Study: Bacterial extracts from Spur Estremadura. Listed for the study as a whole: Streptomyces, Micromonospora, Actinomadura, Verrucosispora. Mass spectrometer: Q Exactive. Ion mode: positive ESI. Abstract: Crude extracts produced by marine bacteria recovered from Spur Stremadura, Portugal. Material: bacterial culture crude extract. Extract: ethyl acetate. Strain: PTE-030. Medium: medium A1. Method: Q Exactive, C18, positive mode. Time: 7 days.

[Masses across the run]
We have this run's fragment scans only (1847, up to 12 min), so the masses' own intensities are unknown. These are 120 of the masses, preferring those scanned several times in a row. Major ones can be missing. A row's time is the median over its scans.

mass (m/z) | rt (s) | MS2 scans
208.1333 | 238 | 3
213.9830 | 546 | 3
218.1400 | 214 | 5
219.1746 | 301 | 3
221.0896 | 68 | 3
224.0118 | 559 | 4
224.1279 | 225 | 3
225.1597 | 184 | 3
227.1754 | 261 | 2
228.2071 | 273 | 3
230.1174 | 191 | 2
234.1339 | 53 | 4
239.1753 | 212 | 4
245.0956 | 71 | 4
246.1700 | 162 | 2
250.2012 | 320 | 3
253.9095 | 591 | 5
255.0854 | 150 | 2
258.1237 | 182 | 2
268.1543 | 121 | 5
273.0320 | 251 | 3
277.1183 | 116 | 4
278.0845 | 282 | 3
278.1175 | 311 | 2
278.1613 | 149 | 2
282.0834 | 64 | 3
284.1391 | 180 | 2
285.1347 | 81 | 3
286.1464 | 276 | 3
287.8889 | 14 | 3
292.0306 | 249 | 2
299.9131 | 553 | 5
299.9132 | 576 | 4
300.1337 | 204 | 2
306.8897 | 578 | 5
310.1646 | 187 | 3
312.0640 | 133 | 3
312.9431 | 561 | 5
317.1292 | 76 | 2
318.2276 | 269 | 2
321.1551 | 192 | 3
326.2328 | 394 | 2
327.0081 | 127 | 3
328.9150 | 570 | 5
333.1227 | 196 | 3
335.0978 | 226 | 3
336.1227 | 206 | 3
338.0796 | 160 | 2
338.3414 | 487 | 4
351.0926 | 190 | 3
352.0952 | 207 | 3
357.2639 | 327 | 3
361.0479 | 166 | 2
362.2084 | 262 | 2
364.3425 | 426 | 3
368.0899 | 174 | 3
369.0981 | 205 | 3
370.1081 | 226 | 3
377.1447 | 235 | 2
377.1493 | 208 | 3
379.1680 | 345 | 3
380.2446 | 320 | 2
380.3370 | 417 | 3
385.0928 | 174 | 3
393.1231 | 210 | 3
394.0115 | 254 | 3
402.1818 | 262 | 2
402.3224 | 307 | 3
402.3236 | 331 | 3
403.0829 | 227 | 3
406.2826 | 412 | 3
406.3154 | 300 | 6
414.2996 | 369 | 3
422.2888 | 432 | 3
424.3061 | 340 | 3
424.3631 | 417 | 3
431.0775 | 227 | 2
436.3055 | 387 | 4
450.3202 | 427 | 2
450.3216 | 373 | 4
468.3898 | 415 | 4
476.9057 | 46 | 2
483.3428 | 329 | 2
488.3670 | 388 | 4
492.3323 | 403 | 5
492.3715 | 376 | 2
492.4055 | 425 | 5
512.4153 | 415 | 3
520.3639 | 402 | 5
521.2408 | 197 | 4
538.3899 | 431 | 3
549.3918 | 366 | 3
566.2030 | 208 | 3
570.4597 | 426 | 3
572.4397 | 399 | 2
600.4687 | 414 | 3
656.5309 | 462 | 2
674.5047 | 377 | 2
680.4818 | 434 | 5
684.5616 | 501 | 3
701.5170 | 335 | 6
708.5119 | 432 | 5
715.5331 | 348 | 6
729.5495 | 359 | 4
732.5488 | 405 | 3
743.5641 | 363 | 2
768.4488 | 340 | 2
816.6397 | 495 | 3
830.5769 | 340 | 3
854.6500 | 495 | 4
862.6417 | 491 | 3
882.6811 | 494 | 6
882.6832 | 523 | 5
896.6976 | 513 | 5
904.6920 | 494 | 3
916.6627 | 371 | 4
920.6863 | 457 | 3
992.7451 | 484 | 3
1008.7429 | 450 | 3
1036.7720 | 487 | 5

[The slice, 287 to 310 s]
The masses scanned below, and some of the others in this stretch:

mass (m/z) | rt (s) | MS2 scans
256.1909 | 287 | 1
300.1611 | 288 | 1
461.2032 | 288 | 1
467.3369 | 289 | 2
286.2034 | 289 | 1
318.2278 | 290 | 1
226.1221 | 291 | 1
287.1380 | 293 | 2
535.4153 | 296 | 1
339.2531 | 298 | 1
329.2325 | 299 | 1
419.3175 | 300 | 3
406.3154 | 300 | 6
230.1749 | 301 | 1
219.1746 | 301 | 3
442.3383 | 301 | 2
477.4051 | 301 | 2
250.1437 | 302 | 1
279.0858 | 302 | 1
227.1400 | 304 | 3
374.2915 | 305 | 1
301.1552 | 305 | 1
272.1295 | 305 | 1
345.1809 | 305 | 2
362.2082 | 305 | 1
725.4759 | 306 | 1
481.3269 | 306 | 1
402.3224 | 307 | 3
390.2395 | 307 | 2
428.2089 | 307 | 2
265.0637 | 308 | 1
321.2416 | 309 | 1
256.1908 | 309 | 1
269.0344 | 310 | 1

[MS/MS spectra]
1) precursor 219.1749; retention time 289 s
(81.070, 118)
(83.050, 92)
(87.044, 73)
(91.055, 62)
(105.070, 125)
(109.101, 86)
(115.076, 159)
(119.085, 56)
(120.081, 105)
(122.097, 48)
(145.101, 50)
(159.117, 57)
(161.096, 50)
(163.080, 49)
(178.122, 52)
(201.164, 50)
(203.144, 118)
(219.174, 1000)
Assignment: Losses from the precursor: H2O to 201.164. Small ions: 159.117 C12H15+, 145.101 C11H13+, 119.085 C9H11+, 109.101 C8H13+, 105.070 C8H9+, 91.055 C7H7+, 83.050 C5H7O+, 81.070 C6H9+. Possible markers: 91.055 (benzyl or tropylium).

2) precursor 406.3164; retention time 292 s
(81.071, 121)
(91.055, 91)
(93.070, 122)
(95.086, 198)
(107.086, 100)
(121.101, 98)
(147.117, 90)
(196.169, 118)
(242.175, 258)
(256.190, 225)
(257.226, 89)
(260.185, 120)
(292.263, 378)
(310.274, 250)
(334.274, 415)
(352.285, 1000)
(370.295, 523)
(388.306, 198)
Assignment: C21H44NO6+; most likely C21H43NO6 as [M+H]+. No structure assigned. Confidence 0.94.
Peak assignments: 81.071: C6H9+ | 91.055: C7H7+ | 93.070: C7H9+ | 95.086: C7H11+ | 107.086: C8H11+ | 121.101: C9H13+ | 147.117: C11H15+ | 196.169: C12H22NO+ | 257.226: C19H29+ | 260.185: C13H26NO4+ | 292.263: C19H34NO+ | 310.274: C19H36NO2+ | 334.274: C21H36NO2+ | 352.285: C21H38NO3+ | 370.295: C21H40NO4+ | 388.306: C21H42NO5+

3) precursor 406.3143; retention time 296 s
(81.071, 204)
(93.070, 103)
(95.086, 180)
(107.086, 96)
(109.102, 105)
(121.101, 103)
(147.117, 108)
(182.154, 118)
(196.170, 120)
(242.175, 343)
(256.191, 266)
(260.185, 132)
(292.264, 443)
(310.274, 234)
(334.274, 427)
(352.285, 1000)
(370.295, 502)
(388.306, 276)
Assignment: C21H44NO6+; most likely C21H43NO6 as [M+H]+. No structure assigned. Confidence 0.94.
Peak assignments: 81.071: C6H9+ | 93.070: C7H9+ | 95.086: C7H11+ | 107.086: C8H11+ | 109.102: C8H13+ | 121.101: C9H13+ | 147.117: C11H15+ | 182.154: C11H20NO+ | 196.170: C12H22NO+ | 260.185: C13H26NO4+ | 292.264: C19H34NO+ | 310.274: C19H36NO2+ | 334.274: C21H36NO2+ | 352.285: C21H38NO3+ | 370.295: C21H40NO4+ | 388.306: C21H42NO5+

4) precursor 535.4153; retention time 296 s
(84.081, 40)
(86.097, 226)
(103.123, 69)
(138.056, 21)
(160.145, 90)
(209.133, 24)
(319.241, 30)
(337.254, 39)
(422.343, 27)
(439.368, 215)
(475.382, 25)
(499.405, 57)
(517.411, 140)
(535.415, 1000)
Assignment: Small ions: 160.145 C7H18N3O+, 138.056 C7H8NO2+, 103.123 C5H15N2+, 86.097 C5H12N+, 84.081 C5H10N+. Possible markers: 86.097 (leucine or isoleucine immonium), 84.081 (lysine or pipecolate immonium).

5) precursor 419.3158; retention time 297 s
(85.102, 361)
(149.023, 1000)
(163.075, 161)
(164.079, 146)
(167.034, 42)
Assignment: C26H43O4+; most likely C26H42O4 as [M+H]+. No structure assigned. Confidence 0.97. Class: Benzene and substituted derivatives.
Peak assignments: 85.102: C6H13+ | 149.023: C8H5O3+ | 163.075: C10H11O2+ | 167.034: C8H7O4+

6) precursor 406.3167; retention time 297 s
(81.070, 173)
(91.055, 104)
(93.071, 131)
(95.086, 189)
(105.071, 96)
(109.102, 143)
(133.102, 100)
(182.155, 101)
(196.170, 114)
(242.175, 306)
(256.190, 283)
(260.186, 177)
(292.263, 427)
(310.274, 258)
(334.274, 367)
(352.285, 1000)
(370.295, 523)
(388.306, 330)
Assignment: The ion is C21H44NO6+. Confidence 0.96.
Peak assignments: 81.070: C6H9+ | 91.055: C7H7+ | 93.071: C7H9+ | 95.086: C7H11+ | 105.071: C8H9+ | 109.102: C8H13+ | 133.102: C10H13+ | 182.155: C11H20NO+ | 196.170: C12H22NO+ | 260.186: C13H26NO4+ | 292.263: C19H34NO+ | 310.274: C19H36NO2+ | 334.274: C21H36NO2+ | 352.285: C21H38NO3+ | 370.295: C21H40NO4+ | 388.306: C21H42NO5+

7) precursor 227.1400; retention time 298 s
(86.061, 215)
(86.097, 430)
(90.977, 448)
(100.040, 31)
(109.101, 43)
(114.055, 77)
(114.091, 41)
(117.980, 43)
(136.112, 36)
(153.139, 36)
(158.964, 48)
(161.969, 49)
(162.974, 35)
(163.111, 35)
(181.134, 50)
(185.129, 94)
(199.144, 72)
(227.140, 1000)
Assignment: The ion is C11H19N2O3+. Confidence 0.98.
Peak assignments: 86.061: C4H8NO+ | 86.097: C5H12N+ | 100.040: C4H6NO2+ | 109.101: C8H13+ | 114.055: C5H8NO2+ | 114.091: C6H12NO+ | 136.112: C9H14N+ | 153.139: C9H17N2+ | 181.134: C10H17N2O+ | 185.129: C9H17N2O2+ | 199.144: C10H19N2O2+ | 227.140: C11H19N2O3+ precursor

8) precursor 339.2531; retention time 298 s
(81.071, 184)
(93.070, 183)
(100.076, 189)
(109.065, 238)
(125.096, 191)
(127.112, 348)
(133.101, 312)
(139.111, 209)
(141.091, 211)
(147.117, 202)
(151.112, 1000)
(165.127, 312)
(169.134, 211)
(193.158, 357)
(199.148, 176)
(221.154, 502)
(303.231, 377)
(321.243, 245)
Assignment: The ion is C20H35O4+. Confidence 1.00.
Peak assignments: 81.071: C6H9+ | 93.070: C7H9+ | 109.065: C7H9O+ | 125.096: C8H13O+ | 127.112: C8H15O+ | 133.101: C10H13+ | 139.111: C9H15O+ | 141.091: C8H13O2+ | 147.117: C11H15+ | 151.112: C10H15O+ | 165.127: C11H17O+ | 193.158: C13H21O+ | 221.154: C14H21O2+ | 303.231: C20H31O2+ | 321.243: C20H33O3+

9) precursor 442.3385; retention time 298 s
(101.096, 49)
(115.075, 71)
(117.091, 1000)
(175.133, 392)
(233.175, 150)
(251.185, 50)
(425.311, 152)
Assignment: Likely PPG (7), CC(O)COC(C)COC(C)COC(C)COC(C)COC(C)COC(C)CO (C21H44O8, [M+NH4]+). Confidence 0.76.
Candidates for C21H44O8 [M+NH4]+, with the chance of each: PPG (7), CC(O)COC(C)COC(C)COC(C)COC(C)COC(C)COC(C)CO (0.76) | CC(O)COCC(C)OCC(C)OCC(C)OCC(C)OCC(C)OCC(C)O (0.04) | something else (0.20)
Peak assignments: 101.096: C6H13O+ | 115.075: C6H11O2+ | 117.091: C6H13O2+ | 175.133: C9H19O3+ | 233.175: C12H25O4+ | 251.185: C12H27O5+ | 425.311: C21H45O8+

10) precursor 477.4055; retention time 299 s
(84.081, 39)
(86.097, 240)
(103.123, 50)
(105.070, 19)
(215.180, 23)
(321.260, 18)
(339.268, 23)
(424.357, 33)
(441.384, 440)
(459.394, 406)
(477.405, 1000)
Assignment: C29H53N2O3+; most likely C29H52N2O3 as [M+H]+. No structure assigned. Confidence 0.90. Class: Steroids and steroid derivatives.
Candidates for C29H52N2O3 [M+H]+, with the chance of each: CC(CCC(=O)NCCCCCN)C1CCC2C3CC(O)C4CC(O)CCC4(C)C3CCC12C (in silico) (0.10) | CC(CCC(=O)NCCCN(C)C)C1CCC2C3CCC4CC(O)CCC4(C)C3CC(O)C12C (0.05) | something else (0.85)
Peak assignments: 84.081: C5H10N+ | 86.097: C5H12N+ | 103.123: C5H15N2+ | 105.070: C8H9+ | 215.180: C16H23+ | 424.357: C29H46NO+ | 441.384: C29H49N2O+ | 459.394: C29H51N2O2+ | 477.405: C29H53N2O3+ precursor

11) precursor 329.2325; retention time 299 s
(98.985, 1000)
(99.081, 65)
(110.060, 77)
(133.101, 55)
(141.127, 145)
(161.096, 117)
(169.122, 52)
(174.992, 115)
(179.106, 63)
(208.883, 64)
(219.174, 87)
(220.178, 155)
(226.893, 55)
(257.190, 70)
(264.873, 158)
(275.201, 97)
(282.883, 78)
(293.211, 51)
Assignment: The ion is C18H33O5+. A better scan would help confirm this. Much of the strong signal is not assigned to this ion.

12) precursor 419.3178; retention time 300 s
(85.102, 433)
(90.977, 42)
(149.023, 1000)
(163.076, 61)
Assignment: C26H43O4+; most likely C26H42O4 as [M+H]+. No structure assigned. Confidence 0.97. Class: Benzene and substituted derivatives.
Peak assignments: 85.102: C6H13+ | 149.023: C8H5O3+ | 163.076: C10H11O2+

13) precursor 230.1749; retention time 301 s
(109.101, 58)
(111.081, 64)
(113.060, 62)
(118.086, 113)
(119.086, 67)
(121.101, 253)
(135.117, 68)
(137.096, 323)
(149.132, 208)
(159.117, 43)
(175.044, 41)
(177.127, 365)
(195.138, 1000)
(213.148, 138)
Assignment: The ion is C12H24NO3+. Confidence 1.00.
Peak assignments: 109.101: C8H13+ | 111.081: C7H11O+ | 113.060: C6H9O2+ | 119.086: C9H11+ | 121.101: C9H13+ | 135.117: C10H15+ | 137.096: C9H13O+ | 149.132: C11H17+ | 159.117: C12H15+ | 177.127: C12H17O+ | 195.138: C12H19O2+ | 213.148: C12H21O3+

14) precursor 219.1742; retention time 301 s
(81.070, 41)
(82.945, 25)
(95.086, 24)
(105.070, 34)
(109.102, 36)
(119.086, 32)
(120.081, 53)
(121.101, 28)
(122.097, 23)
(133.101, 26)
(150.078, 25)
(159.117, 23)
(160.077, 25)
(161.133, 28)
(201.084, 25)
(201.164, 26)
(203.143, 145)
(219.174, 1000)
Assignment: Losses from the precursor: H2O to 201.164. Small ions: 161.133 C12H17+, 159.117 C12H15+, 133.101 C10H13+, 121.101 C9H13+, 119.086 C9H11+, 109.102 C8H13+, 105.070 C8H9+, 95.086 C7H11+, 81.070 C6H9+.

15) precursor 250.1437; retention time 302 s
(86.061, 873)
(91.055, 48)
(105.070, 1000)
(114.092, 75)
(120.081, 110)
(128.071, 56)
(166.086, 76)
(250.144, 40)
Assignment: Ion formula probably C14H20NO3+. Confidence 0.87.
Peak assignments: 86.061: C4H8NO+ | 91.055: C7H7+ | 105.070: C8H9+ | 114.092: C6H12NO+ | 120.081: C8H10N+ | 128.071: C6H10NO2+ | 166.086: C9H12NO2+ | 250.144: C14H20NO3+ precursor

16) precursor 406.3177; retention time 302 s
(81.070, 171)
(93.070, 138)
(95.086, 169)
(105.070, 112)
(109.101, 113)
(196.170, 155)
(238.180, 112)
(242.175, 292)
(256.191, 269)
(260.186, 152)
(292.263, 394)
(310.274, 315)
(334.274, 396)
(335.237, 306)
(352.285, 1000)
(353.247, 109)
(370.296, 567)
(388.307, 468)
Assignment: C21H44NO6+; most likely C21H43NO6 as [M+H]+. No structure assigned. Confidence 0.94.
Peak assignments: 81.070: C6H9+ | 93.070: C7H9+ | 95.086: C7H11+ | 105.070: C8H9+ | 109.101: C8H13+ | 196.170: C12H22NO+ | 260.186: C13H26NO4+ | 292.263: C19H34NO+ | 310.274: C19H36NO2+ | 334.274: C21H36NO2+ | 352.285: C21H38NO3+ | 370.296: C21H40NO4+ | 388.307: C21H42NO5+

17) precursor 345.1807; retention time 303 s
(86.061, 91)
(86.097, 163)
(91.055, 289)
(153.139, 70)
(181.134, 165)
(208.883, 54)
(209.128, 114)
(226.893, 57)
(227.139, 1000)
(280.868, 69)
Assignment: The ion is C19H25N2O4+. Confidence 0.93.
Peak assignments: 86.061: C4H8NO+ | 86.097: C5H12N+ | 91.055: C7H7+ | 153.139: C9H17N2+ | 181.134: C10H17N2O+ | 209.128: C11H17N2O2+ | 227.139: C11H19N2O3+

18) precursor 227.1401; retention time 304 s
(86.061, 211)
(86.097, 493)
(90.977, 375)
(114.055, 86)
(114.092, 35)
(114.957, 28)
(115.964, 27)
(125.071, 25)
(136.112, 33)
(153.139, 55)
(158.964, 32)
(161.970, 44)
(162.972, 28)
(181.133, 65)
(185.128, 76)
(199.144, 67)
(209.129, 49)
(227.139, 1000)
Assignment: [M+H]+ of C11H18N2O3; a weak lead is cyclo(L-Leu-L-4-Hyp), CC(C)CC1NC(=O)C2CC(O)CN2C1=O or something close to it. Confidence 0.55.
Candidates for C11H18N2O3 [M+H]+, with the chance of each: cyclo(L-Leu-L-4-Hyp), CC(C)CC1NC(=O)C2CC(O)CN2C1=O (0.09) | CCC(C)C1NC(=O)C2CC(O)CN2C1=O (0.03) | something else (0.88)
Peak assignments: 86.061: C4H8NO+ | 86.097: C5H12N+ | 114.055: C5H8NO2+ | 114.092: C6H12NO+ | 125.071: C6H9N2O+ | 136.112: C9H14N+ | 153.139: C9H17N2+ | 181.133: C10H17N2O+ | 185.128: C9H17N2O2+ | 199.144: C10H19N2O2+ | 209.129: C11H17N2O2+ | 227.139: C11H19N2O3+ precursor

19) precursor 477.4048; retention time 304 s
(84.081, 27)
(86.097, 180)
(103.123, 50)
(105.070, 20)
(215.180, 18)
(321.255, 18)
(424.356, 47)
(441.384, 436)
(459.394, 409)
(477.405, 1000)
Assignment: C29H53N2O3+; most likely C29H52N2O3 as [M+H]+. No structure assigned. Confidence 0.90.
Candidates for C29H52N2O3 [M+H]+, with the chance of each: CC(CCC(=O)NCCCCCN)C1CCC2C3CC(O)C4CC(O)CCC4(C)C3CCC12C (in silico) (0.10) | CC(CCC(=O)NCCCN(C)C)C1CCC2C3CCC4CC(O)CCC4(C)C3CC(O)C12C (0.05) | something else (0.85)
Peak assignments: 84.081: C5H10N+ | 86.097: C5H12N+ | 103.123: C5H15N2+ | 105.070: C8H9+ | 215.180: C16H23+ | 321.255: C19H33N2O2+ | 424.356: C29H46NO+ | 441.384: C29H49N2O+ | 459.394: C29H51N2O2+ | 477.405: C29H53N2O3+ precursor

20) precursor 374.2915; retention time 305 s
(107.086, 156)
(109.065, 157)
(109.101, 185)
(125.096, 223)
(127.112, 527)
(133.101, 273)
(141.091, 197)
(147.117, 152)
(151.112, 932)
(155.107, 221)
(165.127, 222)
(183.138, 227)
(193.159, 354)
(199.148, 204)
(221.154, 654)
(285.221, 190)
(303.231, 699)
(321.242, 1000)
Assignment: C20H40NO5+; most likely C20H36O5 as [M+NH4]+. No structure assigned. Confidence 0.91.
Peak assignments: 107.086: C8H11+ | 109.065: C7H9O+ | 109.101: C8H13+ | 125.096: C8H13O+ | 127.112: C8H15O+ | 133.101: C10H13+ | 141.091: C8H13O2+ | 147.117: C11H15+ | 151.112: C10H15O+ | 155.107: C9H15O2+ | 165.127: C11H17O+ | 183.138: C11H19O2+ | 193.159: C13H21O+ | 199.148: C15H19+ | 285.221: C20H29O+ | 303.231: C20H31O2+ | 321.242: C20H33O3+

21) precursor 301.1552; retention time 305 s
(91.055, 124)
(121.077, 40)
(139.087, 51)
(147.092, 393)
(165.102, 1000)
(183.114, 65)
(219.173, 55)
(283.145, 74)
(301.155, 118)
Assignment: C17H21N2O3+; most likely C17H20N2O3 as [M+H]+. No structure assigned. Confidence 0.80.
Peak assignments: 91.055: C7H7+ | 121.077: C7H9N2+ | 139.087: C7H11N2O+ | 147.092: C9H11N2+ | 165.102: C9H13N2O+ | 183.114: C9H15N2O2+ | 283.145: C17H19N2O2+ | 301.155: C17H21N2O3+ precursor

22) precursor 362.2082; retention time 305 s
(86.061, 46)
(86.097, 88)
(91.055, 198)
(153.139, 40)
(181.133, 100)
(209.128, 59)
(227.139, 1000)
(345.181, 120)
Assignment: Losses from the precursor: NH3 to 345.181. Tentative formulas, best first: C19H28N3O4+ 0.62. If right, neutral C19H27N3O4, [M+H]+. If C19H28N3O4+: assigned product ions: 345.181 C19H25N2O4+, 227.139 C11H19N2O3+, 209.128 C11H17N2O2+, 181.133 C10H17N2O+, 153.139 C9H17N2+, 91.055 C7H7+, 86.097 C5H12N+, 86.061 C4H8NO+.

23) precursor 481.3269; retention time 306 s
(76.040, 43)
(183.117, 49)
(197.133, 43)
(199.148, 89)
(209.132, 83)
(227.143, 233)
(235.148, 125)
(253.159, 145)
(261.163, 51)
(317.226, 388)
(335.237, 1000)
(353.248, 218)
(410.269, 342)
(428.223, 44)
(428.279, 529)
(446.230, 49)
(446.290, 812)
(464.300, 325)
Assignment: [M+NH4]+ of C26H41NO6; best candidate, uncertain: 7-oxo-glycodeoxycholate, CC(CCC(=O)NCC(=O)O)C1CCC2C3C(=O)CC4CC(O)CCC4(C)C3CC(O)C12C. Confidence 0.61. Class: Steroids and steroid derivatives.
Candidates for C26H41NO6 [M+NH4]+, with the chance of each: 7-oxo-glycodeoxycholate, CC(CCC(=O)NCC(=O)O)C1CCC2C3C(=O)CC4CC(O)CCC4(C)C3CC(O)C12C (0.61) | something else (0.39)
Peak assignments: 76.040: C2H6NO2+ | 183.117: C14H15+ | 197.133: C15H17+ | 199.148: C15H19+ | 209.132: C16H17+ | 227.143: C16H19O+ | 235.148: C18H19+ | 253.159: C18H21O+ | 261.163: C20H21+ | 317.226: C24H29+ | 335.237: C24H31O+ | 353.248: C24H33O2+ | 410.269: C26H36NO3+ | 428.279: C26H38NO4+ | 446.290: C26H40NO5+ | 464.300: C26H42NO6+

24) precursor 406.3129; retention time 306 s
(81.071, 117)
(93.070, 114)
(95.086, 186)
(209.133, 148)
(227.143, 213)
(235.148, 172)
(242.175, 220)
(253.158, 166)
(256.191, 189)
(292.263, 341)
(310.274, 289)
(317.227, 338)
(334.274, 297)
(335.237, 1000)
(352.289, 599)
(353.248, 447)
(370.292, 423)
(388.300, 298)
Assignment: Losses from the precursor: 2 H2O to 370.292. Small ions: 95.086 C7H11+, 93.070 C7H9+, 81.071 C6H9+.

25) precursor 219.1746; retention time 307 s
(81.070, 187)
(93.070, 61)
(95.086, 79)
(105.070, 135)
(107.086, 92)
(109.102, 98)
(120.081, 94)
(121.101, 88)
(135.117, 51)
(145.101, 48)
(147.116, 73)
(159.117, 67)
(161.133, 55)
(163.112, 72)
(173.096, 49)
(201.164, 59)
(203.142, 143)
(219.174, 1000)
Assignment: The ion is best explained as C15H23O+.
Peak assignments: 81.070: C6H9+ | 93.070: C7H9+ | 95.086: C7H11+ | 105.070: C8H9+ | 107.086: C8H11+ | 109.102: C8H13+ | 121.101: C9H13+ | 135.117: C10H15+ | 145.101: C11H13+ | 147.116: C11H15+ | 159.117: C12H15+ | 161.133: C12H17+ | 163.112: C11H15O+ | 201.164: C15H21+ | 203.142: C14H19O+ | 219.174: C15H23O+ precursor

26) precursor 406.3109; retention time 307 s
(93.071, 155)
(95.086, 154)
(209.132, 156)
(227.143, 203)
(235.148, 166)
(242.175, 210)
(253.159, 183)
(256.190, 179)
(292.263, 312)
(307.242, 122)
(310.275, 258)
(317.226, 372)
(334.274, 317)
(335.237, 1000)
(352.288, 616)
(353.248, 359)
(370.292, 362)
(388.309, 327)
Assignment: Small ions: 95.086 C7H11+, 93.071 C7H9+.

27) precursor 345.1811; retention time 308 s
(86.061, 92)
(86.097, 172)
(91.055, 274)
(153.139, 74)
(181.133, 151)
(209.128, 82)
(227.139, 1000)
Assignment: C19H25N2O4+; most likely C19H24N2O4 as [M+H]+. No structure assigned. Confidence 0.90.
Candidates for C19H24N2O4 [M+H]+, with the chance of each: CC(C)CC1NC(=O)C2CC(OC(=O)Cc3ccccc3)CN2C1=O (in silico) (0.14) | CCC(C)C1NC(=O)C2CC(OC(=O)Cc3ccccc3)CN2C1=O (in silico) (0.03) | something else (0.83)
Peak assignments: 86.061: C4H8NO+ | 86.097: C5H12N+ | 91.055: C7H7+ | 153.139: C9H17N2+ | 181.133: C10H17N2O+ | 209.128: C11H17N2O2+ | 227.139: C11H19N2O3+

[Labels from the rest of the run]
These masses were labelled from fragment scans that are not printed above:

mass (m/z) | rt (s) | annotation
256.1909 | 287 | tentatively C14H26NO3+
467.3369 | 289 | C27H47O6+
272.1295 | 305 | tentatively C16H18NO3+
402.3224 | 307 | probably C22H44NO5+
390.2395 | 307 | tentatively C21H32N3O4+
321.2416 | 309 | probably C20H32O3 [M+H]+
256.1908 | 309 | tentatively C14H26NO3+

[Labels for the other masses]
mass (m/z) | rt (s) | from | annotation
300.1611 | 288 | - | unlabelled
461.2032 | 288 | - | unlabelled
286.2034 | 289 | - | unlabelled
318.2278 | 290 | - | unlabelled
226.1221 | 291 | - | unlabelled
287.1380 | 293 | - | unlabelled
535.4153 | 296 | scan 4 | unlabelled
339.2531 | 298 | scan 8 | C20H35O4+
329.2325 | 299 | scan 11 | probably C18H33O5+ (the spectrum may be mixed)
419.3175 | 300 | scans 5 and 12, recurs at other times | probably C26H42O4 [M+H]+ (perhaps background, or a peak's tail)
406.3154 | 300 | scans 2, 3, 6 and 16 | probably C21H43NO6 [M+H]+
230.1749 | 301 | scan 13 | C12H24NO3+
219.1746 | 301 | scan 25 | C15H23O+
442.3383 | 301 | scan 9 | likely PPG (7), C21H44O8 [M+NH4]+, usually a lab contaminant
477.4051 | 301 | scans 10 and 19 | probably C29H52N2O3 [M+H]+
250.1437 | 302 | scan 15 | tentatively C14H20NO3+
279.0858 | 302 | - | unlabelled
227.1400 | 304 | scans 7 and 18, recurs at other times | tentatively cyclo(L-Leu-L-4-Hyp) or an isomer, C11H18N2O3 [M+H]+ (perhaps background, or a peak's tail)
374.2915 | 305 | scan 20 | probably C20H36O5 [M+NH4]+
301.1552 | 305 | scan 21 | probably C17H20N2O3 [M+H]+
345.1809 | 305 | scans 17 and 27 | probably C19H24N2O4 [M+H]+
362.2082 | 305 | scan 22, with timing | probably [M+NH4]+ of the molecule that gives 345.1809 (C19H24N2O4)
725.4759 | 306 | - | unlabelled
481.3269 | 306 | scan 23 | tentatively 7-oxo-glycodeoxycholate, C26H41NO6 [M+NH4]+
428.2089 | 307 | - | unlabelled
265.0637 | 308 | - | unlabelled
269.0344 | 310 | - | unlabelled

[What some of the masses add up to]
- At 305 s, 2 masses probably come from one molecule, C19H24N2O4: 345.1809 [M+H]+ and 362.2082 [M+NH4]+.